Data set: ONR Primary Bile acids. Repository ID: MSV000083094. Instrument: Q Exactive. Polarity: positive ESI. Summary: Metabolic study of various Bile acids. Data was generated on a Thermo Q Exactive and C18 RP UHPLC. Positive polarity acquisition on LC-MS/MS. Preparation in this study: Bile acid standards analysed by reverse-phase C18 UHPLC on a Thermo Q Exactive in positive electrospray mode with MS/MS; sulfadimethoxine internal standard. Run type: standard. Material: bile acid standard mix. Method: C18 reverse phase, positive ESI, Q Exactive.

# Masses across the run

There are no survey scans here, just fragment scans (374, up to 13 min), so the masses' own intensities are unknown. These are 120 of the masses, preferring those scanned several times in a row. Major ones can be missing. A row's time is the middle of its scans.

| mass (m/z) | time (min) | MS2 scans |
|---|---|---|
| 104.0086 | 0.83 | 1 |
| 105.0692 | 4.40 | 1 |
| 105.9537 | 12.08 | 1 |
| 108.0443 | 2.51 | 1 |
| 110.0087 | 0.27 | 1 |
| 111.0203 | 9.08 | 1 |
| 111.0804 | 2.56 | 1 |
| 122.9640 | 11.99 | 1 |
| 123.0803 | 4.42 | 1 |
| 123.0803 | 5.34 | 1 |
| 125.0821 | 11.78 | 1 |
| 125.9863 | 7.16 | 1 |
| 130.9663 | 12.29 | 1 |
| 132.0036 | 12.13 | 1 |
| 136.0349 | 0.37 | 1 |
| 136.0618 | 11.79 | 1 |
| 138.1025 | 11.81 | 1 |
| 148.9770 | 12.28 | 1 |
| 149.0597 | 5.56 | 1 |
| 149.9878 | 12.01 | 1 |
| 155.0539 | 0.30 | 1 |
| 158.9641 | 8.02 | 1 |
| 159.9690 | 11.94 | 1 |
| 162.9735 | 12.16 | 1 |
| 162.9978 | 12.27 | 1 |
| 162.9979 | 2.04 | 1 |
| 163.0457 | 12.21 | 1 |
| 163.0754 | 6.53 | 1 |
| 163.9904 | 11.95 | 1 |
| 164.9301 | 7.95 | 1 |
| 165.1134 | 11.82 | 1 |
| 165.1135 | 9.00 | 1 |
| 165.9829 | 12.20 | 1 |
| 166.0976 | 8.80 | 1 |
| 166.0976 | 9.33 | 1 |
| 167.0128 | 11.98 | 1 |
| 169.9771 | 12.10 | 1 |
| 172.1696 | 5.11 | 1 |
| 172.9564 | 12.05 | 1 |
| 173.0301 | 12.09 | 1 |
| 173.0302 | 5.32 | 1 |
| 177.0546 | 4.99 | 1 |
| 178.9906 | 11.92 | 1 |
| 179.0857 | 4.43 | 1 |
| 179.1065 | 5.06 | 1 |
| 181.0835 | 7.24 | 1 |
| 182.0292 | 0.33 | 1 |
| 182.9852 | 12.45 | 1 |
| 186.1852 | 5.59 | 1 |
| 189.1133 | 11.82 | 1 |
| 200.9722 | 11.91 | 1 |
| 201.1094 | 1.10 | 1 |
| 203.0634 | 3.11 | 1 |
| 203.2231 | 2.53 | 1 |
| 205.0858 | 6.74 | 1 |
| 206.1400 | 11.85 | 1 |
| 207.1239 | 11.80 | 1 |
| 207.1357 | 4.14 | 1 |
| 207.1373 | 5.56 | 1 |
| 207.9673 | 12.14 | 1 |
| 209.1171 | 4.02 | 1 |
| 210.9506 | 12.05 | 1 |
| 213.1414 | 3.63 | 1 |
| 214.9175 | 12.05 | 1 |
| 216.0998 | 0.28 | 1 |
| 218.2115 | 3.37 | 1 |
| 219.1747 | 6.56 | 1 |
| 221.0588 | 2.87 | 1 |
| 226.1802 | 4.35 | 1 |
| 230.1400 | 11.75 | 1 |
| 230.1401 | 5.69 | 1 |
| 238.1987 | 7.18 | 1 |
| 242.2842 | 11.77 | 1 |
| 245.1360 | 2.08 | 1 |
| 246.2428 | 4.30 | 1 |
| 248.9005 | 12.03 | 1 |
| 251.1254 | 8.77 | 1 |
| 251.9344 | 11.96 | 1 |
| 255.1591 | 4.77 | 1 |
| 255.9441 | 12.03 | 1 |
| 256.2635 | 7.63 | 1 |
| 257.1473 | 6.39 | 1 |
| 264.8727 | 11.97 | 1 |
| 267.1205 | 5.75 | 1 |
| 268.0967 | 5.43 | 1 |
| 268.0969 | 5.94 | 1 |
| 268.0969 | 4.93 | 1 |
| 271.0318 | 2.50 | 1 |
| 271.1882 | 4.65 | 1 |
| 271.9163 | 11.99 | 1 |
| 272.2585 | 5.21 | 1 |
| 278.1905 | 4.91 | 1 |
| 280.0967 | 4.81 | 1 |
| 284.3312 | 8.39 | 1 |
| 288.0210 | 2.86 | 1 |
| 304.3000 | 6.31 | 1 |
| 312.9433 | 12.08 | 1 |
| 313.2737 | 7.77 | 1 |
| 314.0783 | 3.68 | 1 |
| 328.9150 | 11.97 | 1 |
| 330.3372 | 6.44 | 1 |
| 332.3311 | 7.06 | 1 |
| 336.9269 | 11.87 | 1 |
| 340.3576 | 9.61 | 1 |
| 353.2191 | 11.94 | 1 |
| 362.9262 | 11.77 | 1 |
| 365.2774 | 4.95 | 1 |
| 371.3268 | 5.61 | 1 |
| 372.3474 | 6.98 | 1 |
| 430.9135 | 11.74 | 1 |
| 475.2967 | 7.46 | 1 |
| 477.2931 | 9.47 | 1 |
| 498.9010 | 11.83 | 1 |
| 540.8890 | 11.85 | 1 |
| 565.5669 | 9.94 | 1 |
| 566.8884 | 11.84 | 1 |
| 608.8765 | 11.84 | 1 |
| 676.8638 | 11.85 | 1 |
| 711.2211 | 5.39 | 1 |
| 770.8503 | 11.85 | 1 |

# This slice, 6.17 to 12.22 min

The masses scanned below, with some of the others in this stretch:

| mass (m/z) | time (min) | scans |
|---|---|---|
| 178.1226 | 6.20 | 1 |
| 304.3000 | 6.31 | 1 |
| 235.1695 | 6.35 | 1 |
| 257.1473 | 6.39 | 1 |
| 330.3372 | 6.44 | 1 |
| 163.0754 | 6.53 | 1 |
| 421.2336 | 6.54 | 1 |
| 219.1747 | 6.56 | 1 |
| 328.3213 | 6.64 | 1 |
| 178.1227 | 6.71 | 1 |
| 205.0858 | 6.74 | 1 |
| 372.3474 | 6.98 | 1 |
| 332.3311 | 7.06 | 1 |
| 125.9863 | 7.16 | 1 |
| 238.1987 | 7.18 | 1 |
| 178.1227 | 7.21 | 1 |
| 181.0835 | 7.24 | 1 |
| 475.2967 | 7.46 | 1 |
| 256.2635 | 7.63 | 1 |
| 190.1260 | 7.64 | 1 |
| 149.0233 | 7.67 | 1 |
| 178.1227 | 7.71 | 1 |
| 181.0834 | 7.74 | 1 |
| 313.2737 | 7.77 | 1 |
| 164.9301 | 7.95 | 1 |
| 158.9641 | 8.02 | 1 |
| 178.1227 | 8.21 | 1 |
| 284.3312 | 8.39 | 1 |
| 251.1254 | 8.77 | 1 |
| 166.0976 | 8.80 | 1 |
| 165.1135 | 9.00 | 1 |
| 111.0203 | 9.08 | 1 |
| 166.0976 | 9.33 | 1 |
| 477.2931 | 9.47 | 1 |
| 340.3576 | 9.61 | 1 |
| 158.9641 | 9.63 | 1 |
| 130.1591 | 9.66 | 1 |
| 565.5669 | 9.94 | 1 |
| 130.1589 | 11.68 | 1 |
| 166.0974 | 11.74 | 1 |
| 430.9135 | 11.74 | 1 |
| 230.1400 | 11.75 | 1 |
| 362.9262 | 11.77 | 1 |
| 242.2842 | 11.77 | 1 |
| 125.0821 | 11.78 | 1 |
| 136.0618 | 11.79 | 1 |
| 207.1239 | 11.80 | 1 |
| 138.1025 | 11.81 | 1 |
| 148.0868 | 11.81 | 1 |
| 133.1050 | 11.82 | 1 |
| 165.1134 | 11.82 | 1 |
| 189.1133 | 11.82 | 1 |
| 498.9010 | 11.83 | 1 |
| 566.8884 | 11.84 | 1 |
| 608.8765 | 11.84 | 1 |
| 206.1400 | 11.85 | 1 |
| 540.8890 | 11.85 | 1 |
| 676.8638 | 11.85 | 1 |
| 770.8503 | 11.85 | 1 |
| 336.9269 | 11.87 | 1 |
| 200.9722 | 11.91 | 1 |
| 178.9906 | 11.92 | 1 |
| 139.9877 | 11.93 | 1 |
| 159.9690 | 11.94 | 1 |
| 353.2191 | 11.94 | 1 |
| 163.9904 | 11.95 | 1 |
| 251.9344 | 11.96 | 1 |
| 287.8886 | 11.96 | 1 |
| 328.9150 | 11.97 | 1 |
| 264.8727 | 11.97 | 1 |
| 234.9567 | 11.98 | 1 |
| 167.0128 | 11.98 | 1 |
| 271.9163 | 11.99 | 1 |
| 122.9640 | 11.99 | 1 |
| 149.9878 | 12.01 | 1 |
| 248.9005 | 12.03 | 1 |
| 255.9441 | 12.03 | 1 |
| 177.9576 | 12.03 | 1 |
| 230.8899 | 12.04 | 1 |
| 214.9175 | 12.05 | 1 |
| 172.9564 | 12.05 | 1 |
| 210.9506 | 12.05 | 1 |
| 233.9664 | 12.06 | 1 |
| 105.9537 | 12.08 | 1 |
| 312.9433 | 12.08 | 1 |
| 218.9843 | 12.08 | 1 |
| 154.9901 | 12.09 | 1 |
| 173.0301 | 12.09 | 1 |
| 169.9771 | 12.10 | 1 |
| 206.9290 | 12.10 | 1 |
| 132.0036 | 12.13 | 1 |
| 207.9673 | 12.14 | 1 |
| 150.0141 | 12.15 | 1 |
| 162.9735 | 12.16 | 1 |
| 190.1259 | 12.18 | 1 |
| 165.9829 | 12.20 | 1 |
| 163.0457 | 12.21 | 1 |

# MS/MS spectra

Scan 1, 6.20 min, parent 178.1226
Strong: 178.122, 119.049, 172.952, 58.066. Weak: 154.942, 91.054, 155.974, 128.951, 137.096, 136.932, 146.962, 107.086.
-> Ion formula C11H16NO+; adduct and structure open. (p = 1.00).
Possible structures for C11H16NO [M]+ (probability): (2-formylphenyl)methyl-trimethylazanium, C[N+](C)(C)Cc1ccccc1C=O, p=0.24; trimethyl(phenacyl)azanium, C[N+](C)(C)CC(=O)c1ccccc1, p=0.14; (3-formylphenyl)methyl-trimethylazanium, C[N+](C)(C)Cc1cccc(C=O)c1, p=0.11; (4-formylphenyl)methyl-trimethylazanium, C[N+](C)(C)Cc1ccc(C=O)cc1, p=0.05; something else, p=0.46
Peaks: 178.122 = C11H16NO+ (precursor); 137.096 = C9H13O+ (loss of C2H3N); 119.049 = C8H7O+ (loss of C3H9N); 107.086 = C8H11+ (loss of C3H5NO); 91.054 = C7H7+ (loss of C4H9NO); 58.066 = C3H8N+

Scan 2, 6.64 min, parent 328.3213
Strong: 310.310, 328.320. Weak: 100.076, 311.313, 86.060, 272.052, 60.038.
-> Ion C20H42NO2+, likely [M+H]+ of C20H41NO2; structure open. (p = 0.86).
Peaks: 328.320 = C20H42NO2+ (precursor); 310.310 = C20H40NO+ (loss of H2O); 100.076 = C5H10NO+; 86.060 = C4H8NO+

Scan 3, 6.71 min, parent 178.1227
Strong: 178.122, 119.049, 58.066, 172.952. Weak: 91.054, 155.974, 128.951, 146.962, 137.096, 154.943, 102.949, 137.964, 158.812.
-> Ion formula C11H16NO+; adduct and structure open. (p = 1.00).
Possible structures for C11H16NO [M]+ (probability): (2-formylphenyl)methyl-trimethylazanium, C[N+](C)(C)Cc1ccccc1C=O, p=0.24; trimethyl(phenacyl)azanium, C[N+](C)(C)CC(=O)c1ccccc1, p=0.14; (3-formylphenyl)methyl-trimethylazanium, C[N+](C)(C)Cc1cccc(C=O)c1, p=0.11; (4-formylphenyl)methyl-trimethylazanium, C[N+](C)(C)Cc1ccc(C=O)cc1, p=0.05; something else, p=0.46
Peaks: 178.122 = C11H16NO+ (precursor); 137.096 = C9H13O+ (loss of C2H3N); 119.049 = C8H7O+ (loss of C3H9N); 91.054 = C7H7+ (loss of C4H9NO); 58.066 = C3H8N+

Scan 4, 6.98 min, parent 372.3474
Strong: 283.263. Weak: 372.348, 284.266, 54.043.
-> Ion formula C22H46NO3+; adduct and structure open. (p = 0.96).
Peaks: 372.348 = C22H46NO3+ (precursor); 283.263 = C18H35O2+ (loss of C4H11NO)

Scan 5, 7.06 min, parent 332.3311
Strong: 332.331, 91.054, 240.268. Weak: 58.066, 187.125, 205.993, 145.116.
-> [M]+ of C23H42N: Benzyl-dimethyl-tetradecylammonium, CCCCCCCCCCCCCC[N+](C)(C)Cc1ccccc1, or an isomer much like it. (p = 0.95). Likely class: Benzene and substituted derivatives.
Peaks: 332.331 = C23H42N+ (precursor); 240.268 = C16H34N+ (loss of C7H8); 91.054 = C7H7+; 58.066 = C3H8N+

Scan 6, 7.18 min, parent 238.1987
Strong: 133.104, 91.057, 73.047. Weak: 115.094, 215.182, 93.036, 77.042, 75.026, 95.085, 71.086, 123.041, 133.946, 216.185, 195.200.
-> Not annotated.

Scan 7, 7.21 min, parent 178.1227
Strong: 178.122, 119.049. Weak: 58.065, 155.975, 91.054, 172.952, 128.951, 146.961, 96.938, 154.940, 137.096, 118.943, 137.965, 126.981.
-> Ion formula C11H16NO+; adduct and structure open. (p = 1.00).
Possible structures for C11H16NO [M]+ (probability): (2-formylphenyl)methyl-trimethylazanium, C[N+](C)(C)Cc1ccccc1C=O, p=0.24; trimethyl(phenacyl)azanium, C[N+](C)(C)CC(=O)c1ccccc1, p=0.14; (3-formylphenyl)methyl-trimethylazanium, C[N+](C)(C)Cc1cccc(C=O)c1, p=0.11; (4-formylphenyl)methyl-trimethylazanium, C[N+](C)(C)Cc1ccc(C=O)cc1, p=0.05; something else, p=0.46
Peaks: 178.122 = C11H16NO+ (precursor); 137.096 = C9H13O+ (loss of C2H3N); 119.049 = C8H7O+ (loss of C3H9N); 91.054 = C7H7+ (loss of C4H9NO); 58.065 = C3H8N+

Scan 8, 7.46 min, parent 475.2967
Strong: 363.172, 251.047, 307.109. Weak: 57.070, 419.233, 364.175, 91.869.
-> Tentatively bis(2,4-ditert-butylphenyl) hydrogen phosphate, CC(C)(C)c1ccc(OP(=O)(O)Oc2ccc(C(C)(C)C)cc2C(C)(C)C)c(C(C)(C)C)c1 (C28H43O4P, [M+H]+). (p = 0.58). Likely class: Organic phosphoric acids and derivatives.
Possible structures for C28H43O4P [M+H]+ (probability): bis(2,4-ditert-butylphenyl) hydrogen phosphate, CC(C)(C)c1ccc(OP(=O)(O)Oc2ccc(C(C)(C)C)cc2C(C)(C)C)c(C(C)(C)C)c1, p=0.58; something else, p=0.42
Peaks: 419.233 = C24H36O4P+ (loss of C4H8); 363.172 = C20H28O4P+; 307.109 = C16H20O4P+; 251.047 = C12H12O4P+; 57.070 = C4H9+

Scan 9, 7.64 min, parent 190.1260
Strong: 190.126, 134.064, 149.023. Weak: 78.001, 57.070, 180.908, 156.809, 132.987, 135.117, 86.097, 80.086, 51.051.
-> Tentative composition C9H20NOS+. The call may need more than this one scan.

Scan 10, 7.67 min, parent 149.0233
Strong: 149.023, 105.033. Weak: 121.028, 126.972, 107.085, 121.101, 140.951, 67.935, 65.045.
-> Ion formula C8H5O3+; adduct and structure open. (p = 0.96).
Peaks: 149.023 = C8H5O3+ (precursor); 121.028 = C7H5O2+ (loss of CO); 105.033 = C7H5O+ (loss of CO2)

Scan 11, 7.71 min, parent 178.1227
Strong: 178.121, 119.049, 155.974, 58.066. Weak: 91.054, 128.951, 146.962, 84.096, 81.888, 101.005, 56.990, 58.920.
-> Ion formula C11H16NO+; adduct and structure open. (p = 1.00).
Possible structures for C11H16NO [M]+ (probability): (2-formylphenyl)methyl-trimethylazanium, C[N+](C)(C)Cc1ccccc1C=O, p=0.14; trimethyl(phenacyl)azanium, C[N+](C)(C)CC(=O)c1ccccc1, p=0.14; (3-formylphenyl)methyl-trimethylazanium, C[N+](C)(C)Cc1cccc(C=O)c1, p=0.11; (4-formylphenyl)methyl-trimethylazanium, C[N+](C)(C)Cc1ccc(C=O)cc1, p=0.07; something else, p=0.54
Peaks: 178.121 = C11H16NO+ (precursor); 119.049 = C8H7O+ (loss of C3H9N); 91.054 = C7H7+ (loss of C4H9NO); 58.066 = C3H8N+

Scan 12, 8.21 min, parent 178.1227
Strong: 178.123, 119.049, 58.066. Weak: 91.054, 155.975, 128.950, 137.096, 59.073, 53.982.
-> Ion formula C11H16NO+; adduct and structure open. (p = 1.00).
Possible structures for C11H16NO [M]+ (probability): (3-formylphenyl)methyl-trimethylazanium, C[N+](C)(C)Cc1cccc(C=O)c1, p=0.34; (2-formylphenyl)methyl-trimethylazanium, C[N+](C)(C)Cc1ccccc1C=O, p=0.27; trimethyl(phenacyl)azanium, C[N+](C)(C)CC(=O)c1ccccc1, p=0.16; (4-formylphenyl)methyl-trimethylazanium, C[N+](C)(C)Cc1ccc(C=O)cc1, p=0.04; something else, p=0.19
Peaks: 178.123 = C11H16NO+ (precursor); 137.096 = C9H13O+ (loss of C2H3N); 119.049 = C8H7O+ (loss of C3H9N); 91.054 = C7H7+ (loss of C4H9NO); 58.066 = C3H8N+

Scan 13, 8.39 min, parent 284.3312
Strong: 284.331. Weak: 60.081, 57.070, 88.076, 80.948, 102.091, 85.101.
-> Ion formula C19H42N+; adduct and structure open. (p = 1.00). Likely class: Organonitrogen compounds.
Peaks: 284.331 = C19H42N+ (precursor); 85.101 = C6H13+; 60.081 = C3H10N+; 57.070 = C4H9+

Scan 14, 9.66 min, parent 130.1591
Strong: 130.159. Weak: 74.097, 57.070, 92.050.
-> Ion formula C8H20N+; adduct and structure open. (p = 1.00).
Peaks: 130.159 = C8H20N+ (precursor); 74.097 = C4H12N+ (loss of C4H8); 57.070 = C4H9+ (loss of C4H11N)

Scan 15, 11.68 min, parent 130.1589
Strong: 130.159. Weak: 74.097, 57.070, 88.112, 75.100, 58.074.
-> Ion formula C8H20N+; adduct and structure open. (p = 1.00). Likely class: Organonitrogen compounds.
Peaks: 130.159 = C8H20N+ (precursor); 88.112 = C5H14N+ (loss of C3H6); 74.097 = C4H12N+ (loss of C4H8); 57.070 = C4H9+ (loss of C4H11N)

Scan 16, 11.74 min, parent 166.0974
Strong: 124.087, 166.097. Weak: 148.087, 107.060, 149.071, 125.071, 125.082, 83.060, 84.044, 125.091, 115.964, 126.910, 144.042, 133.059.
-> Ion formula C8H12N3O+; adduct and structure open. (p = 1.00). Likely class: Organonitrogen compounds.
Peaks: 166.097 = C8H12N3O+ (precursor); 149.071 = C8H9N2O+ (loss of NH3); 148.087 = C8H10N3+ (loss of H2O); 125.071 = C6H9N2O+ (loss of C2H3N); 124.087 = C6H10N3+ (loss of C2H2O); 107.060 = C6H7N2+ (loss of C2H5NO); 84.044 = C4H6NO+ (loss of C4H6N2); 83.060 = C4H7N2+ (loss of C4H5NO)

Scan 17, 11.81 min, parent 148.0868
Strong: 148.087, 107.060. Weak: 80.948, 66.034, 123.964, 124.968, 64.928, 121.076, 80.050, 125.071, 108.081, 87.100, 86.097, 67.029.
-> Ion formula C8H10N3+; adduct and structure open. (p = 1.00).
Peaks: 148.087 = C8H10N3+ (precursor); 121.076 = C7H9N2+ (loss of HCN); 108.081 = C7H10N+ (loss of CN2); 107.060 = C6H7N2+ (loss of C2H3N); 80.050 = C5H6N+ (loss of C3H4N2); 66.034 = C4H4N+ (loss of C4H6N2)

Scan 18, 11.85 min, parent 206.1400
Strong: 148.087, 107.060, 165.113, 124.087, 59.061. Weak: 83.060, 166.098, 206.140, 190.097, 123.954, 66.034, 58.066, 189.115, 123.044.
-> Ion formula C10H16N5+; adduct and structure open. (p = 1.00).
Peaks: 206.140 = C10H16N5+ (precursor); 165.113 = C8H13N4+ (loss of C2H3N); 148.087 = C8H10N3+ (loss of C2H6N2); 124.087 = C6H10N3+ (loss of C4H6N2); 107.060 = C6H7N2+ (loss of C4H9N3); 83.060 = C4H7N2+; 66.034 = C4H4N+; 59.061 = C2H7N2+; 58.066 = C3H8N+

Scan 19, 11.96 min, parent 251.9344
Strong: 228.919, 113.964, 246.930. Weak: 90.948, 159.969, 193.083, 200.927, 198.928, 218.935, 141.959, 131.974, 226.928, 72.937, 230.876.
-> Reads as inorganic or metal-containing ion. (p = 0.80)

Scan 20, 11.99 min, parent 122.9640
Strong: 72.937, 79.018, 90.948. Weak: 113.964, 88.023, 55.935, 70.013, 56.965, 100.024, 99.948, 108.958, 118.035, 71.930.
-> Reads as inorganic or metal-containing ion. (p = 0.80)

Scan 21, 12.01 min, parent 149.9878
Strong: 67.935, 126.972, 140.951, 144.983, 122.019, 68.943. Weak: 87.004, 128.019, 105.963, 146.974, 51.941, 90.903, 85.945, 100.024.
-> Reads as inorganic or metal-containing ion. (p = 0.80)

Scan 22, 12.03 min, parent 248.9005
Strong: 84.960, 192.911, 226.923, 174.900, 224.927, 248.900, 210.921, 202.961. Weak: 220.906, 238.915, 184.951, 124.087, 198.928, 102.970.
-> Reads as inorganic or metal-containing ion. (p = 0.80)

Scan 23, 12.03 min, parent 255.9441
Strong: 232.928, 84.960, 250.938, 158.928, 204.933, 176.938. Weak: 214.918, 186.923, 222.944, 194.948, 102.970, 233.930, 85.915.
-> Reads as inorganic or metal-containing ion. (p = 0.80)

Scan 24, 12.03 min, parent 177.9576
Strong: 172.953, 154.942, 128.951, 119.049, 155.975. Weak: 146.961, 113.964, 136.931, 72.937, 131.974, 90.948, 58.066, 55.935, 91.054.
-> Reads as inorganic or metal-containing ion. (p = 0.80)

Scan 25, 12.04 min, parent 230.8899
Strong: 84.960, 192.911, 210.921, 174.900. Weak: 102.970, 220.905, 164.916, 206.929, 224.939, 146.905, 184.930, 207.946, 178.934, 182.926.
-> Reads as inorganic or metal-containing ion. (p = 0.80)

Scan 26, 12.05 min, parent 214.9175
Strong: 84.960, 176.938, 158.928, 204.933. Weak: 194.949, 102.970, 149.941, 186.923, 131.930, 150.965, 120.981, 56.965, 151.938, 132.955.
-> Reads as inorganic or metal-containing ion. (p = 0.80)

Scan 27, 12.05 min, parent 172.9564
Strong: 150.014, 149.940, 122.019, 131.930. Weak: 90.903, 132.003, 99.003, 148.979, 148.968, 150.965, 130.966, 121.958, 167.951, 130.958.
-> Reads as inorganic or metal-containing ion. This scan alone may not settle the call. (p = 0.78)

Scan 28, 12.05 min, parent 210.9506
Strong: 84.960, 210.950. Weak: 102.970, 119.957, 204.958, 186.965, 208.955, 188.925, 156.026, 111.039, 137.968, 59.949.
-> Reads as inorganic or metal-containing ion. (p = 0.80)

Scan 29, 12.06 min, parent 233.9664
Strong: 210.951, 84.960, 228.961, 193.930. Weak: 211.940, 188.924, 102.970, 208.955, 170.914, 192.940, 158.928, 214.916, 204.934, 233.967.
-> Reads as inorganic or metal-containing ion. (p = 0.80)

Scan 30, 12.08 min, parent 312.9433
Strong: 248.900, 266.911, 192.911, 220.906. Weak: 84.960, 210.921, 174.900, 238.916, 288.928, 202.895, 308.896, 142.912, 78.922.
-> Reads as inorganic or metal-containing ion. (p = 0.80)

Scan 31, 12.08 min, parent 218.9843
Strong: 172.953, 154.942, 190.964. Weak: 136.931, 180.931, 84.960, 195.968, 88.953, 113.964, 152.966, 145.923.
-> Reads as inorganic or metal-containing ion. (p = 0.80)

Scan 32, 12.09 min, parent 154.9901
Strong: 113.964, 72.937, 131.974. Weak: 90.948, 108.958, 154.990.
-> Reads as inorganic or metal-containing ion. (p = 0.80)

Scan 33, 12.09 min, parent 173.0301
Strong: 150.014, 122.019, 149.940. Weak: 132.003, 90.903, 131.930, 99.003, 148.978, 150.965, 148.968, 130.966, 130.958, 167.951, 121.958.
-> Reads as inorganic or metal-containing ion. This scan alone may not settle the call. (p = 0.78)

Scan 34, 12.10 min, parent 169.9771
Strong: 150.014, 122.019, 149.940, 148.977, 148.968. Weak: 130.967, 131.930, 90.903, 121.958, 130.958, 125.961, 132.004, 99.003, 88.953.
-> Reads as inorganic or metal-containing ion. (p = 0.80)

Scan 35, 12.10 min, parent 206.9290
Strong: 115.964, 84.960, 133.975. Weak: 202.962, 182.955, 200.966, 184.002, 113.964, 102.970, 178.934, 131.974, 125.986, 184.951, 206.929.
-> Reads as inorganic or metal-containing ion. (p = 0.80)

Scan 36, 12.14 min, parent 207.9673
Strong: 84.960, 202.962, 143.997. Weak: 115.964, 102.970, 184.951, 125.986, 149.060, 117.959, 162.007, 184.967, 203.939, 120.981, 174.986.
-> Reads as inorganic or metal-containing ion. (p = 0.80)

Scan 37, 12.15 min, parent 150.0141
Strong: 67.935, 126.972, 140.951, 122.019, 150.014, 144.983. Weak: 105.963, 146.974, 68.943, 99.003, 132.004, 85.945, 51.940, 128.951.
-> Reads as inorganic or metal-containing ion. (p = 0.80)

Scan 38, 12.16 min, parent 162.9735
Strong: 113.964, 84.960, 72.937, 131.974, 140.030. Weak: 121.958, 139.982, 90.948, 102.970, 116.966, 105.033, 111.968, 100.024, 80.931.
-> Reads as inorganic or metal-containing ion. (p = 0.65)

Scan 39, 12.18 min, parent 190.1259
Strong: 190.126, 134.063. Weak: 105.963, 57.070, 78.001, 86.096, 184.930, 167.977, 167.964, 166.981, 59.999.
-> Ion C9H20NOS+, likely [M+H]+ of C9H19NOS; structure open. This scan alone may not settle the call. (p = 0.87).
Possible structures for C9H19NOS [M+H]+ (probability): EPTC, CCCN(CCC)C(=O)SCC, p=0.23; S-butyl N-butylcarbamothioate, CCCCNC(=O)SCCCC, p=0.03; something else, p=0.74
Peaks: 190.126 = C9H20NOS+ (precursor); 134.063 = C5H12NOS+ (loss of C4H8); 86.096 = C5H12N+; 78.001 = CH4NOS+; 57.070 = C4H9+

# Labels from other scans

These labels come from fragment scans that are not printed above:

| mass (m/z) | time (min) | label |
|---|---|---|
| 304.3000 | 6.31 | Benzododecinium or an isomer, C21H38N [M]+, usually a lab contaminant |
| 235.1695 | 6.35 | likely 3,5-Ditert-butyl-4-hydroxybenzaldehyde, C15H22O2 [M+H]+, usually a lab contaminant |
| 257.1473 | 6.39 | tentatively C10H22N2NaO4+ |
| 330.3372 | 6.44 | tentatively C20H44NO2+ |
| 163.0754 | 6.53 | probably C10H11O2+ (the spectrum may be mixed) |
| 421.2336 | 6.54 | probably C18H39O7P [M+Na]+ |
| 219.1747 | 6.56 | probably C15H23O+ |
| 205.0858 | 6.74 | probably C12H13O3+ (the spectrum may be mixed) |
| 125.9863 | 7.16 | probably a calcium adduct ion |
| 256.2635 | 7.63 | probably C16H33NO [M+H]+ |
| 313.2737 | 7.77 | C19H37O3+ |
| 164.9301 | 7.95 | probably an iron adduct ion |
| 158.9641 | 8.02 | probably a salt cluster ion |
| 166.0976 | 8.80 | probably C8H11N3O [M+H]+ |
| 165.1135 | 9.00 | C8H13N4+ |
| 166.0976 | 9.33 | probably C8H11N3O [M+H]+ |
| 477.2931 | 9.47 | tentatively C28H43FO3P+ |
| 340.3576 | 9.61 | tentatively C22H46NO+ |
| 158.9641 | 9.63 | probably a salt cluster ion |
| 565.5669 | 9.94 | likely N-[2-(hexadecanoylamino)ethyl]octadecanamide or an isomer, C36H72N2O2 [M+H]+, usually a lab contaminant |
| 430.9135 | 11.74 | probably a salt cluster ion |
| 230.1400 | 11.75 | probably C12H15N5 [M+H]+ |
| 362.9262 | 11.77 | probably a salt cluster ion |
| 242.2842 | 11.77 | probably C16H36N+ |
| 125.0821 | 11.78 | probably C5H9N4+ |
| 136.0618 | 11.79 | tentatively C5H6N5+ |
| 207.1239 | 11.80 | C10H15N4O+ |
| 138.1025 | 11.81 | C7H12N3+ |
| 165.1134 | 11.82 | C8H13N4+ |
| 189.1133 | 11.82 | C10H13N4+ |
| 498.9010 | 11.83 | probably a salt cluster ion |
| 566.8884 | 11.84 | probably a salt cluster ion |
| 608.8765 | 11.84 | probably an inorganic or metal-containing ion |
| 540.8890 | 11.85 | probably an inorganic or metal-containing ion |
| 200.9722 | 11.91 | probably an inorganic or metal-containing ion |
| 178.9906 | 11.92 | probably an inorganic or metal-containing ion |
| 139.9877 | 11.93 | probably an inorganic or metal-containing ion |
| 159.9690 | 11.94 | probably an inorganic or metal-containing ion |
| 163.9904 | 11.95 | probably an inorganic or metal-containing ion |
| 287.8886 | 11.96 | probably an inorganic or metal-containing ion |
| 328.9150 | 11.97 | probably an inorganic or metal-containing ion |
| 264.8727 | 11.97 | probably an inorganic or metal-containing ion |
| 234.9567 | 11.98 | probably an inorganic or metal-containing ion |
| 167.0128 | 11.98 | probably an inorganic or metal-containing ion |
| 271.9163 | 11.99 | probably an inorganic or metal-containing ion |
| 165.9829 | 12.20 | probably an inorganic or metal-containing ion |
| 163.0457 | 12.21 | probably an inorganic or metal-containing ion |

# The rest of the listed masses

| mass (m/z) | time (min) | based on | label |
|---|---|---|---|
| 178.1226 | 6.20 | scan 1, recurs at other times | C11H16NO+ (perhaps background, or a peak's tail) |
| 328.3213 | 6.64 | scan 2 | probably C20H41NO2 [M+H]+ |
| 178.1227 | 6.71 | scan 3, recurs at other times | C11H16NO+ (perhaps background, or a peak's tail) |
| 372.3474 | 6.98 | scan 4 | C22H46NO3+ |
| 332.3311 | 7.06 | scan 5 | Benzyl-dimethyl-tetradecylammonium or an isomer, C23H42N [M]+, usually a lab contaminant |
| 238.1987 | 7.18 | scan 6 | unknown |
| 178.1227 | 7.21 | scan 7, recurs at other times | C11H16NO+ (perhaps background, or a peak's tail) |
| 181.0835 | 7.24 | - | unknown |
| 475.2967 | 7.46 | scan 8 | tentatively bis(2,4-ditert-butylphenyl) hydrogen phosphate, C28H43O4P [M+H]+, usually a lab contaminant |
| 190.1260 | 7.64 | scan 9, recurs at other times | tentatively C9H20NOS+ (perhaps background, or a peak's tail) |
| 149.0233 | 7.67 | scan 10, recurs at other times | C8H5O3+ (perhaps background, or a peak's tail) |
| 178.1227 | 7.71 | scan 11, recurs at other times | C11H16NO+ (perhaps background, or a peak's tail) |
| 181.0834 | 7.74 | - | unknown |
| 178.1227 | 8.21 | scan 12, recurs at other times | C11H16NO+ (perhaps background, or a peak's tail) |
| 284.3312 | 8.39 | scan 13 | C19H42N+ |
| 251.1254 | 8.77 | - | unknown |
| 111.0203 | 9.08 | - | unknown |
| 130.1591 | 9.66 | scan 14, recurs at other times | C8H20N+ (perhaps background, or a peak's tail) |
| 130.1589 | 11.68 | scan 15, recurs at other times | C8H20N+ (perhaps background, or a peak's tail) |
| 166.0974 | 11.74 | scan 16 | C8H12N3O+ |
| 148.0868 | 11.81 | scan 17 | C8H10N3+ |
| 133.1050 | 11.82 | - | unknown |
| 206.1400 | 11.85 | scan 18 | C10H16N5+ |
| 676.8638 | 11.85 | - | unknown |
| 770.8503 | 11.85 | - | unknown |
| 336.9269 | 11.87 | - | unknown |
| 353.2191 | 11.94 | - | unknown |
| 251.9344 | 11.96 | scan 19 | probably an inorganic or metal-containing ion |
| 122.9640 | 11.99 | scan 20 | probably an inorganic or metal-containing ion |
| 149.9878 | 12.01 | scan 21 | probably an inorganic or metal-containing ion |
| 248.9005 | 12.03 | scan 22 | probably an inorganic or metal-containing ion |
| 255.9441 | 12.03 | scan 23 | probably an inorganic or metal-containing ion |
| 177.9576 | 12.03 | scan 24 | probably an inorganic or metal-containing ion |
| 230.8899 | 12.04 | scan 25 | probably an inorganic or metal-containing ion |
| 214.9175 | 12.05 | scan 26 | probably an inorganic or metal-containing ion |
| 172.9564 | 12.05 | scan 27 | probably an inorganic or metal-containing ion |
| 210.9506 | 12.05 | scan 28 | probably an inorganic or metal-containing ion |
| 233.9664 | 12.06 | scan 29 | probably an inorganic or metal-containing ion |
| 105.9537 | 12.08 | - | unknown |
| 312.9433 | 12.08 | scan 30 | probably an inorganic or metal-containing ion |
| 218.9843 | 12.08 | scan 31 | probably an inorganic or metal-containing ion |
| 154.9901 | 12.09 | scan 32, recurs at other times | probably an inorganic or metal-containing ion (perhaps background, or a peak's tail) |
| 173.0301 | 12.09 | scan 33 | probably an inorganic or metal-containing ion |
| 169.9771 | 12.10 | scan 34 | probably an inorganic or metal-containing ion |
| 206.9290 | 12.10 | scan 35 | probably an inorganic or metal-containing ion |
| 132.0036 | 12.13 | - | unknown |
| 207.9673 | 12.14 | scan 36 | probably an inorganic or metal-containing ion |
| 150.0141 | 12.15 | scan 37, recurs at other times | probably an inorganic or metal-containing ion (perhaps background, or a peak's tail) |
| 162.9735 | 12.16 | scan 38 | probably an inorganic or metal-containing ion |
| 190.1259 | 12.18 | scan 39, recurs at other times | probably C9H19NOS [M+H]+ (perhaps background, or a peak's tail) |